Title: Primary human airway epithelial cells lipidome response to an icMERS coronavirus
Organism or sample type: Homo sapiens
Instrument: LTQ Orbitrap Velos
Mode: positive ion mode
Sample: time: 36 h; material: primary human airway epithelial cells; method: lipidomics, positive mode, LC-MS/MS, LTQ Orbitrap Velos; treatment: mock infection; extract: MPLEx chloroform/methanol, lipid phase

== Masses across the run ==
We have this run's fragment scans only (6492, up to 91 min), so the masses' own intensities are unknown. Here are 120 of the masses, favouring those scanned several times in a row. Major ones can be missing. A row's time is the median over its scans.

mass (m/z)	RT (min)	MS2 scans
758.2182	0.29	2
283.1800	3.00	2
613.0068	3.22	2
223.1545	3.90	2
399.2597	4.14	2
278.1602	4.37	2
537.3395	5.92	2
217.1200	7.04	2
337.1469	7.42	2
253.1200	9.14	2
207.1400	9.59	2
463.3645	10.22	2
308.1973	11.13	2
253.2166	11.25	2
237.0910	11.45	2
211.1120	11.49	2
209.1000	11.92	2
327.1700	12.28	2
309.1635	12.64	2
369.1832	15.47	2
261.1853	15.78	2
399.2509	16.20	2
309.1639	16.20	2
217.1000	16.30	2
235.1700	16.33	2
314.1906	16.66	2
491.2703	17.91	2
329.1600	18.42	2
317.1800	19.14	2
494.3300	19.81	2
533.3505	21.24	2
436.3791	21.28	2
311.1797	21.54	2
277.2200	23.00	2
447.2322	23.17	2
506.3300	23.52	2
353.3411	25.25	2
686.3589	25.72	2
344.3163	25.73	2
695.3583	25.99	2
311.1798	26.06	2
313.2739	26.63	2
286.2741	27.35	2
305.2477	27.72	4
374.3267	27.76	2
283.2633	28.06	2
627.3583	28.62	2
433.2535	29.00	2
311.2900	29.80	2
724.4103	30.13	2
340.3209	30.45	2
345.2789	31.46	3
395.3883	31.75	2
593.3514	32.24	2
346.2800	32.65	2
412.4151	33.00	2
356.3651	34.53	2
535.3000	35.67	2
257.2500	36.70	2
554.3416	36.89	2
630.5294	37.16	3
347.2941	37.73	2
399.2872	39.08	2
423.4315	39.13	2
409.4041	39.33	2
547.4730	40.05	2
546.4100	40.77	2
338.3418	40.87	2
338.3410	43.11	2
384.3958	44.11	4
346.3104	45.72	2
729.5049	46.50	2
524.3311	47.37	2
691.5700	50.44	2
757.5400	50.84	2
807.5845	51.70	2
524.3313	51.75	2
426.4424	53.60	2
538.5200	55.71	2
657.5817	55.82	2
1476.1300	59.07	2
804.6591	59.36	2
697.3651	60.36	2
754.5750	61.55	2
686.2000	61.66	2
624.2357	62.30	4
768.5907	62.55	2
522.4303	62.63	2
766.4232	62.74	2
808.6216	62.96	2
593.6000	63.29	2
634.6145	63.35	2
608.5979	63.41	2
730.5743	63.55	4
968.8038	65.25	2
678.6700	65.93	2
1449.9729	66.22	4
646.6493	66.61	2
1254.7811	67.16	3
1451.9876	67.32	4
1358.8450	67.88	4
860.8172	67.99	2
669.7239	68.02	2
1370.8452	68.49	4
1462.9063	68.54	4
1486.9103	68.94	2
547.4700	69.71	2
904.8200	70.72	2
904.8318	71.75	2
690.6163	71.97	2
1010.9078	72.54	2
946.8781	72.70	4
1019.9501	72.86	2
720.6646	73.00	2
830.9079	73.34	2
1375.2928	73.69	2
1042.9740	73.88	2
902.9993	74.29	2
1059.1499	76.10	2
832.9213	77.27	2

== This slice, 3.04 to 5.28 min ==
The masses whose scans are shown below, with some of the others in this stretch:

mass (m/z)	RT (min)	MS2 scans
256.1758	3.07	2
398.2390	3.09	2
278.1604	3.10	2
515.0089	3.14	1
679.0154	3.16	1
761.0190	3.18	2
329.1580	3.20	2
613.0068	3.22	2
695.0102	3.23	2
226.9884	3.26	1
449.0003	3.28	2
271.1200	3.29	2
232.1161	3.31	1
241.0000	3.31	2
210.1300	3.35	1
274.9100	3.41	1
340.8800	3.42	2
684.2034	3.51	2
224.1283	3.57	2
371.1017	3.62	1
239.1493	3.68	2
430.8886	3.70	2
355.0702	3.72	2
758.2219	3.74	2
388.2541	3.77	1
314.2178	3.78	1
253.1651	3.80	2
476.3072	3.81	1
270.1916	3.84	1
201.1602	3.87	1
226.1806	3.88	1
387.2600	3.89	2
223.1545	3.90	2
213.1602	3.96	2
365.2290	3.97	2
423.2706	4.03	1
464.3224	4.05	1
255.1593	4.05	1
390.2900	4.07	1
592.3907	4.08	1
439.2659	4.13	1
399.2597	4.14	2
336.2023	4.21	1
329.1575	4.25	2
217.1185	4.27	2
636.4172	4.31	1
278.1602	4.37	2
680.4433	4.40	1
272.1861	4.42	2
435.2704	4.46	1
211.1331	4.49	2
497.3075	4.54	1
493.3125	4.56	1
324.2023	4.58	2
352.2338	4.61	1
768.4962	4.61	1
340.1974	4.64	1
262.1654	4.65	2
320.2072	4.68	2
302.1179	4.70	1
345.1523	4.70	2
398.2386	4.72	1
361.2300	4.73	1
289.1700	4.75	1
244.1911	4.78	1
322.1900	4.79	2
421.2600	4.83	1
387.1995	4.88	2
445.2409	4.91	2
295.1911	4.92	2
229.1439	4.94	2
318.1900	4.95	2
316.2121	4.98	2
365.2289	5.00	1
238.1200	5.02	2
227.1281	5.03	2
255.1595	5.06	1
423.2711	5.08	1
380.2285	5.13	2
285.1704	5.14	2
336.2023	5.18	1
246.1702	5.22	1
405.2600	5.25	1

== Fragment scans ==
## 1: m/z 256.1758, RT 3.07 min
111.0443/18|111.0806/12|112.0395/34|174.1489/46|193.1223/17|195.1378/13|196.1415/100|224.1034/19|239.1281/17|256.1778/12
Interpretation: No confident match or formula.

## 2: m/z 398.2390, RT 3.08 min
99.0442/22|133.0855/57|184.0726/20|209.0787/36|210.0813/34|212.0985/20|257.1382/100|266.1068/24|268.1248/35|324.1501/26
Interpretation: Small ions: 99.0442 C5H7O2+.

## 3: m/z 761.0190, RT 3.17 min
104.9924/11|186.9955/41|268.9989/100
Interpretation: Probably not a sample metabolite as such: salt cluster ion, C18H27O18Na10+.

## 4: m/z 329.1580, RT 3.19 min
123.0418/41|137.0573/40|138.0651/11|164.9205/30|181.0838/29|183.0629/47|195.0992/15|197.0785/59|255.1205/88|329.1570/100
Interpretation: Likely formula C14H26O7 ([M+Na]+, ion C14H26NaO7+).
Peaks:
- 123.0418 C5H8NaO2+
- 137.0573 C6H10NaO2+
- 181.0838 C8H14NaO3+
- 183.0629 C7H12NaO4+
- 195.0992 C9H16NaO3+
- 197.0785 C8H14NaO4+
- 255.1205 C11H20NaO5+
- 329.1570 C14H26NaO7+ precursor

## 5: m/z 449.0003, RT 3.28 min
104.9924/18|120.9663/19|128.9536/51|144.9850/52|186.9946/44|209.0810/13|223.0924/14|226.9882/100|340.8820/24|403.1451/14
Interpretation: Likely inorganic or metal-containing ion.

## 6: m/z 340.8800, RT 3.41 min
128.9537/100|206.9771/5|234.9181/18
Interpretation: Likely inorganic or metal-containing ion.

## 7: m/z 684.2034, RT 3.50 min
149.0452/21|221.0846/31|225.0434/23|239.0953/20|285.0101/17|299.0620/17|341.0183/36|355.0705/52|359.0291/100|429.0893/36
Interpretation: Likely siloxane background ion.

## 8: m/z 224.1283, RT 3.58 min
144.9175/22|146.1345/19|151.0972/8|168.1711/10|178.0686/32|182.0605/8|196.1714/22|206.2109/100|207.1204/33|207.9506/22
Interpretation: The ion is C12H18NO3+. This scan alone may not settle the call. Some main peaks are unassigned, so the spectrum may be mixed.

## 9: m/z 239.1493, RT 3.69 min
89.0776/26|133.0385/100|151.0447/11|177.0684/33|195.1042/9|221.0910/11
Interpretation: The ion is C10H23O6+. This scan alone may not settle the call. Some main peaks are unassigned, so the spectrum may be mixed.

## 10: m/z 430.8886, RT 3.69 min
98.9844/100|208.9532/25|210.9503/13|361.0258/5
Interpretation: Likely inorganic or metal-containing ion.

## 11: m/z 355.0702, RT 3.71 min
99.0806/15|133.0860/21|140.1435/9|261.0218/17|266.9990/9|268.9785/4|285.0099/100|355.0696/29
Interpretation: Likely siloxane background ion.

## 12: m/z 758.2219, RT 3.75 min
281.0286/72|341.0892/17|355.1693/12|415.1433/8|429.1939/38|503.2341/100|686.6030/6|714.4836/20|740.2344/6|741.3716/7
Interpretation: Likely siloxane background ion. This scan alone may not settle the call.

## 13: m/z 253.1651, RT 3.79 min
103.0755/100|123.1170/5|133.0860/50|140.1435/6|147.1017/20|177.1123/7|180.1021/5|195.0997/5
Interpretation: Tentatively 2,5,8,11,14-Pentaoxahexadecan-16-ol, COCCOCCOCCOCCOCCO (C11H24O6, [M+H]+). Likely class: Organooxygen compounds.
Candidates for C11H24O6 [M+H]+, with the chance of each:
- 2,5,8,11,14-Pentaoxahexadecan-16-ol, COCCOCCOCCOCCOCCO, p=0.61
- not listed, p=0.39
Peaks:
- 103.0755 C5H11O2+
- 123.1170 C9H15+
- 133.0860 C6H13O3+
- 147.1017 C7H15O3+
- 177.1123 C8H17O4+

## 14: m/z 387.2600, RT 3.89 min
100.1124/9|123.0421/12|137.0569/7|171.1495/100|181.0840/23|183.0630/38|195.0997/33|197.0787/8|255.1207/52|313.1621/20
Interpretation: Small ions: 171.1495 C9H19N2O+, 100.1124 C6H14N+.

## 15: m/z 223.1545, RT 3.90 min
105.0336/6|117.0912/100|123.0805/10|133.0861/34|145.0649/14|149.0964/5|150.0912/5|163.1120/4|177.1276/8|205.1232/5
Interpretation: Tentatively 3,6,9,12-Tetraoxatetradecan-1-ol, CCOCCOCCOCCOCCO (C10H22O5, [M+H]+).
Candidates for C10H22O5 [M+H]+, with the chance of each:
- 3,6,9,12-Tetraoxatetradecan-1-ol, CCOCCOCCOCCOCCO, p=0.65
- not listed, p=0.35
Peaks:
- 117.0912 C6H13O2+
- 123.0805 C8H11O+
- 133.0861 C6H13O3+

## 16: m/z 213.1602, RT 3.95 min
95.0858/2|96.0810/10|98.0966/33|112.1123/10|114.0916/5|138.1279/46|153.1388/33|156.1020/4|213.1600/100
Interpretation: Ion formula probably C11H21N2O2+.
Peaks:
- 95.0858 C7H11+
- 96.0810 C6H10N+
- 98.0966 C6H12N+
- 112.1123 C7H14N+
- 114.0916 C6H12NO+
- 138.1279 C9H16N+
- 153.1388 C9H17N2+
- 156.1020 C8H14NO2+
- 213.1600 C11H21N2O2+ precursor

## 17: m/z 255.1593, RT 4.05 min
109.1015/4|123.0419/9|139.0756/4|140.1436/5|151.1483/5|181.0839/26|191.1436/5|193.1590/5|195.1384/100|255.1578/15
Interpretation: Likely formula C14H22O4 ([M+H]+, ion C14H23O4+).
Peaks:
- 109.1015 C8H13+
- 139.0756 C8H11O2+
- 151.1483 C11H19+
- 191.1436 C13H19O+
- 193.1590 C13H21O+
- 195.1384 C12H19O2+
- 255.1578 C14H23O4+ precursor

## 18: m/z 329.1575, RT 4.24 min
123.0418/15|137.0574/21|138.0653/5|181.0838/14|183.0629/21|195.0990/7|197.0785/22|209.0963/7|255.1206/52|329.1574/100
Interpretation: Tentative formulas, best first: C14H26NaO7+ 0.09.

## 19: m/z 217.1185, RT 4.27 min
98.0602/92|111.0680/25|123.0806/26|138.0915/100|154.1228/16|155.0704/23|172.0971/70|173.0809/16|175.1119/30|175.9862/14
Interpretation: The ion is C9H17N2O4+.
Peaks:
- 98.0602 C5H8NO+
- 123.0806 C8H11O+
- 138.0915 C8H12NO+
- 155.0704 C8H11O3+
- 172.0971 C8H14NO3+
- 173.0809 C8H13O4+

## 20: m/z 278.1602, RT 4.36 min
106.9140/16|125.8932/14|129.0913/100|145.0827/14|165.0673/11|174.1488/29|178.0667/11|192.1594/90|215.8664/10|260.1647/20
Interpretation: Precursor loses C3H2O3 to 192.1594. Small ions: 129.0913 C7H13O2+. Tentative formulas, best first: C12H24NO6+ 0.37.

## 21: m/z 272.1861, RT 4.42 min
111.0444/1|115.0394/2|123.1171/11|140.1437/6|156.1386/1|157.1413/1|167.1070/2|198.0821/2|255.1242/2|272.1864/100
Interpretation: Ion formula probably C14H26NO4+.
Peaks:
- 111.0444 C6H7O2+
- 115.0394 C5H7O3+
- 123.1171 C9H15+
- 140.1437 C9H18N+
- 156.1386 C9H18NO+
- 167.1070 C10H15O2+
- 272.1864 C14H26NO4+ precursor

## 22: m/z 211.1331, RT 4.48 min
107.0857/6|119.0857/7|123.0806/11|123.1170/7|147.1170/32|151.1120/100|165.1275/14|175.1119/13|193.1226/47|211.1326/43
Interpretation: Likely formula C12H18O3 ([M+H]+, ion C12H19O3+).
Peaks:
- 107.0857 C8H11+
- 119.0857 C9H11+
- 123.0806 C8H11O+
- 123.1170 C9H15+
- 147.1170 C11H15+
- 151.1120 C10H15O+
- 165.1275 C11H17O+
- 175.1119 C12H15O+
- 193.1226 C12H17O2+
- 211.1326 C12H19O3+ precursor

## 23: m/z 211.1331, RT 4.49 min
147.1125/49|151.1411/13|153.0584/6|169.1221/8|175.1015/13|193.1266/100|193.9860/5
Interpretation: Ion formula probably C12H19O3+. Some main peaks are unassigned, so the spectrum may be mixed.

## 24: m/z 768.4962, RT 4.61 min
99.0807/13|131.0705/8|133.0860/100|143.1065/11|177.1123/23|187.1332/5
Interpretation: Small ions: 133.0860 C6H13O3+, 131.0705 C6H11O3+, 99.0807 C6H11O+. Commonly read as 133.0860 (polyethylene glycol unit), though other structures fit.

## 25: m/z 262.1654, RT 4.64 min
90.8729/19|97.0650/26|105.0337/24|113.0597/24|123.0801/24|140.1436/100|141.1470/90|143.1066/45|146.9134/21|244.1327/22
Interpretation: Small ions: 140.1436 C9H18N+, 97.0650 C6H9O+.

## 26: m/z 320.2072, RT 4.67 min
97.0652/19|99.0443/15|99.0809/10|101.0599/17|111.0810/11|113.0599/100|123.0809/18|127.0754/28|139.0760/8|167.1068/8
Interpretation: Likely formula C15H26O6 ([M+NH4]+, ion C15H30NO6+).
Candidates for C15H26O6 [M+NH4]+, with the chance of each:
- CC1(C)OCC(C2OC(C)(C)OC2C2COC(C)(C)O2)O1, p=0.21
- not listed, p=0.79
Peaks:
- 97.0652 C6H9O+
- 99.0443 C5H7O2+
- 99.0809 C6H11O+
- 101.0599 C5H9O2+
- 111.0810 C7H11O+
- 113.0599 C6H9O2+
- 123.0809 C8H11O+
- 127.0754 C7H11O2+
- 139.0760 C8H11O2+
- 167.1068 C10H15O2+

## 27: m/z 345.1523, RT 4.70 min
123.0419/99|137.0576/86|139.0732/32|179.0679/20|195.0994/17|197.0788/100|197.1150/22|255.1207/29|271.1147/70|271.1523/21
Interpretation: Likely formula C14H26O8 ([M+Na]+, ion C14H26NaO8+).
Peaks:
- 123.0419 C5H8NaO2+
- 137.0576 C6H10NaO2+
- 139.0732 C6H12NaO2+
- 179.0679 C8H12NaO3+
- 195.0994 C9H16NaO3+
- 197.0788 C8H14NaO4+
- 197.1150 C9H18NaO3+
- 255.1207 C11H20NaO5+
- 271.1147 C11H20NaO6+
- 271.1523 C12H24NaO5+

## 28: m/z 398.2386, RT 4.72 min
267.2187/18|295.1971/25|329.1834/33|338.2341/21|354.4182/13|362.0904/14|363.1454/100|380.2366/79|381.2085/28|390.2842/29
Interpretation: Ion formula probably C17H36NO9+. This ion alone may not settle the call. Some main peaks are unassigned, so the spectrum may be mixed.

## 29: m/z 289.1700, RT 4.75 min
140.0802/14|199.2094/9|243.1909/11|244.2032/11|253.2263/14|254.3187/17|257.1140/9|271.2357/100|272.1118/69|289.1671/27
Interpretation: Not annotated.

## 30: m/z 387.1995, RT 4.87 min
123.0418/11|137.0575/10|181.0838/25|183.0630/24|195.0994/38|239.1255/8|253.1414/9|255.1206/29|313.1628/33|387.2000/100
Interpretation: Likely formula C17H32O8 ([M+Na]+, ion C17H32NaO8+).
Peaks:
- 123.0418 C5H8NaO2+
- 137.0575 C6H10NaO2+
- 181.0838 C8H14NaO3+
- 183.0630 C7H12NaO4+
- 195.0994 C9H16NaO3+
- 239.1255 C11H20NaO4+
- 253.1414 C12H22NaO4+
- 255.1206 C11H20NaO5+
- 313.1628 C14H26NaO6+
- 387.2000 C17H32NaO8+ precursor

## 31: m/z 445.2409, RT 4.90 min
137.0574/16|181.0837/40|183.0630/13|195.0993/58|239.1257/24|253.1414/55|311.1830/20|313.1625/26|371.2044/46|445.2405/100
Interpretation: Ion formula probably C20H38NaO9+.
Peaks:
- 137.0574 C6H10NaO2+
- 181.0837 C8H14NaO3+
- 183.0630 C7H12NaO4+
- 195.0993 C9H16NaO3+
- 239.1257 C11H20NaO4+
- 253.1414 C12H22NaO4+
- 311.1830 C15H28NaO5+
- 313.1625 C14H26NaO6+
- 371.2044 C17H32NaO7+
- 445.2405 C20H38NaO9+ precursor

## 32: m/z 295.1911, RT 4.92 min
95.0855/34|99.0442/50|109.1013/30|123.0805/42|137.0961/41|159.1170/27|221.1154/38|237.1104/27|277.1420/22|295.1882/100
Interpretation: Likely formula C17H26O4 ([M+H]+, ion C17H27O4+).
Peaks:
- 95.0855 C7H11+
- 99.0442 C5H7O2+
- 109.1013 C8H13+
- 123.0805 C8H11O+
- 137.0961 C9H13O+
- 159.1170 C12H15+
- 295.1882 C17H27O4+ precursor

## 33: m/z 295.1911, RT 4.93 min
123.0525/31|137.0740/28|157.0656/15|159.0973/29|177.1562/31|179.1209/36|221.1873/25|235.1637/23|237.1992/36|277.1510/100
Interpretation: The ion is C17H27O4+. This scan alone may not settle the call. Some main peaks are unassigned, so the spectrum may be mixed.

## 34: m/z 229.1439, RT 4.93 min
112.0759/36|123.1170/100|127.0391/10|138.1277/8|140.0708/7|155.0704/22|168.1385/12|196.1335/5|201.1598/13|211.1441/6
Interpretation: Small ions: 168.1385 C10H18NO+, 155.0704 C8H11O3+, 138.1277 C9H16N+, 127.0391 C6H7O3+, 123.1170 C9H15+.

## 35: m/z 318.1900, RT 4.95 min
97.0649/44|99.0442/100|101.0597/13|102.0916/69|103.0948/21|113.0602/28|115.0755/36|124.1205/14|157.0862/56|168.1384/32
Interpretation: Ion formula probably C15H28NO6+.
Peaks:
- 97.0649 C6H9O+
- 99.0442 C5H7O2+
- 101.0597 C5H9O2+
- 113.0602 C6H9O2+
- 115.0755 C6H11O2+
- 157.0862 C8H13O3+
- 168.1384 C10H18NO+

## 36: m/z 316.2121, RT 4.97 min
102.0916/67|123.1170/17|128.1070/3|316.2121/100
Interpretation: Likely formula C16H29NO5 ([M+H]+, ion C16H30NO5+). Likely class: Fatty Acyls.
Candidates for C16H29NO5 [M+H]+, with the chance of each:
- COC(=O)CCC(=O)OCCN1C(C)(C)CC(O)CC1(C)C, p=0.11
- CC1(C)CC(OC(=O)CCCC(=O)O)CC(C)(C)N1CCO (in silico), p=0.03
- COC(=O)CCC(=O)OC1CC(C)(C)N(CCO)C(C)(C)C1 (in silico), p=0.03
- not listed, p=0.83
Peaks:
- 102.0916 C5H12NO+
- 123.1170 C9H15+
- 128.1070 C7H14NO+
- 316.2121 C16H30NO5+ precursor

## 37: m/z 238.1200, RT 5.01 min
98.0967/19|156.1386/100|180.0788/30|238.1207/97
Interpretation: Tentative formulas, best first: C9H21NO4P+ 0.60. If C9H21NO4P+: fragment formulas: 180.0788 C6H15NO3P+, 156.1386 C9H18NO+, 98.0967 C6H12N+.

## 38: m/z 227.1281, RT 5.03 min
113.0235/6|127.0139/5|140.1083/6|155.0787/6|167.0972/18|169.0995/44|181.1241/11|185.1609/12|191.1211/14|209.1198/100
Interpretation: The ion is C12H19O4+. This scan alone may not settle the call.

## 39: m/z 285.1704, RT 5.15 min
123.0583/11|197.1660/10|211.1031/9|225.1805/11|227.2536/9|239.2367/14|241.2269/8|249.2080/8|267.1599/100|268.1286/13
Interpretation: Tentatively Dihydroartemisinin, CC1CCC2C(C)C(O)OC3OC4(C)CCC1C32OO4 (C15H24O5, [M+H]+).
Peaks:
- 267.1599 C15H23O4+

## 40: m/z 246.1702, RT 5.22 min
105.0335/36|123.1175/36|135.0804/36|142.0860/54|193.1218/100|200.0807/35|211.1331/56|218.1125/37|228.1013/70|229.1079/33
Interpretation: Ion formula probably C12H24NO4+.
Peaks:
- 105.0335 C7H5O+
- 123.1175 C9H15+
- 135.0804 C9H11O+
- 142.0860 C7H12NO2+
- 193.1218 C12H17O2+
- 211.1331 C12H19O3+

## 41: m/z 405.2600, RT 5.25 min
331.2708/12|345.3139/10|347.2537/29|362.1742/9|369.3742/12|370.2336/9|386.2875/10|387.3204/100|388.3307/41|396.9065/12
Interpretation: Ion formula probably C22H38NaO5+. This scan alone may not settle the call. Some main peaks are unassigned, so the spectrum may be mixed.

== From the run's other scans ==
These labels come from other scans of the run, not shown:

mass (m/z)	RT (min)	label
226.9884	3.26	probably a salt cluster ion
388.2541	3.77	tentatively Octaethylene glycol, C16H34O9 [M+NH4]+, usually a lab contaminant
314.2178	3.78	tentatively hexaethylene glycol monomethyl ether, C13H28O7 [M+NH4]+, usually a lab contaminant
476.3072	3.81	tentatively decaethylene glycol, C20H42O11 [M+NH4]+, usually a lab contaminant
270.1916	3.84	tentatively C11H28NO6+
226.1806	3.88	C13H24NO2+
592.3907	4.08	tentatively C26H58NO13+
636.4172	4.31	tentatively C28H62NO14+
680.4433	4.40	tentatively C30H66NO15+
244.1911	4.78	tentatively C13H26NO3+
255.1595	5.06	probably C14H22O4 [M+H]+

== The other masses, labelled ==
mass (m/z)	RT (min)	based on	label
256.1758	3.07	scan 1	unknown
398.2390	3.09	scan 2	unknown
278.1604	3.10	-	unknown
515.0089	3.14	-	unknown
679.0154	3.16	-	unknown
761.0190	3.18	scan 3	probably a salt cluster ion
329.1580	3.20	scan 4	probably C14H26O7 [M+Na]+
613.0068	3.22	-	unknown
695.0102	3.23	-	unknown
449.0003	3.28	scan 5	probably an inorganic or metal-containing ion
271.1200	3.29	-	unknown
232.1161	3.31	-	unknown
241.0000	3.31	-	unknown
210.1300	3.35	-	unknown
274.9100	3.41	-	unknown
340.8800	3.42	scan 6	probably an inorganic or metal-containing ion
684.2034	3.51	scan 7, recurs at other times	probably a siloxane background ion (perhaps background, or a peak's tail)
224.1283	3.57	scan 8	probably C12H18NO3+ (the spectrum may be mixed)
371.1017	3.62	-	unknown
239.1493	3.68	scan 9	probably C10H23O6+ (the spectrum may be mixed)
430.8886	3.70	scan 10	probably an inorganic or metal-containing ion
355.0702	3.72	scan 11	probably a siloxane background ion
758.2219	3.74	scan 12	probably a siloxane background ion
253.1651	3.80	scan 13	tentatively 2,5,8,11,14-Pentaoxahexadecan-16-ol, C11H24O6 [M+H]+, usually a lab contaminant
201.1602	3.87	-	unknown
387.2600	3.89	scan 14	unknown
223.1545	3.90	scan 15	tentatively 3,6,9,12-Tetraoxatetradecan-1-ol, C10H22O5 [M+H]+, usually a lab contaminant
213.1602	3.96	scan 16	tentatively C11H21N2O2+
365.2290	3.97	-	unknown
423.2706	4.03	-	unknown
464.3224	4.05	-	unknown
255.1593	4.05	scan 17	probably C14H22O4 [M+H]+
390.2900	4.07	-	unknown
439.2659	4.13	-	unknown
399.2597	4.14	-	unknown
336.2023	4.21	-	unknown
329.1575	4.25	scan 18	unknown
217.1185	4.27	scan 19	C9H17N2O4+
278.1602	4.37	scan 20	unknown
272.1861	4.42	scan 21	tentatively C14H26NO4+
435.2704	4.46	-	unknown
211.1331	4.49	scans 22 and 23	probably C12H18O3 [M+H]+
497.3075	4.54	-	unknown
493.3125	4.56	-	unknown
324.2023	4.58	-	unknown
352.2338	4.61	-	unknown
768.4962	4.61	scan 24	unknown
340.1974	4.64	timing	probably [M+NH4]+ of the molecule that gives 345.1523 (C14H26O8)
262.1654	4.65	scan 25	unknown
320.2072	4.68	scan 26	probably C15H26O6 [M+NH4]+
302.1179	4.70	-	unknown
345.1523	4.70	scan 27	probably C14H26O8 [M+Na]+
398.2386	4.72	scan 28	tentatively C17H36NO9+ (the spectrum may be mixed)
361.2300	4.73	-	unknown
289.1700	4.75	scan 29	unknown
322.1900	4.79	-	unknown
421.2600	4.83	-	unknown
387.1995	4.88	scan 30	probably C17H32O8 [M+Na]+
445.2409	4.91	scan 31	tentatively C20H38NaO9+
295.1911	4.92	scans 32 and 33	probably C17H26O4 [M+H]+
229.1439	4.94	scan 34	unknown
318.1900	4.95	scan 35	tentatively C15H28NO6+
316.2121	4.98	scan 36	probably C16H29NO5 [M+H]+
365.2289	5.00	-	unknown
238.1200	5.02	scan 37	unknown
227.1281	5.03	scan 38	probably C12H19O4+
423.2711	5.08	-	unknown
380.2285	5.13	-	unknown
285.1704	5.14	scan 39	tentatively Dihydroartemisinin, C15H24O5 [M+H]+
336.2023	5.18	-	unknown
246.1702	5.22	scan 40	tentatively C12H24NO4+
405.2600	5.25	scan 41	tentatively C22H38NaO5+ (the spectrum may be mixed)

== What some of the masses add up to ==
- At 4.70 min, 2 masses probably come from one molecule, C14H26O8: 345.1523 [M+Na]+ and 340.1974 [M+NH4]+.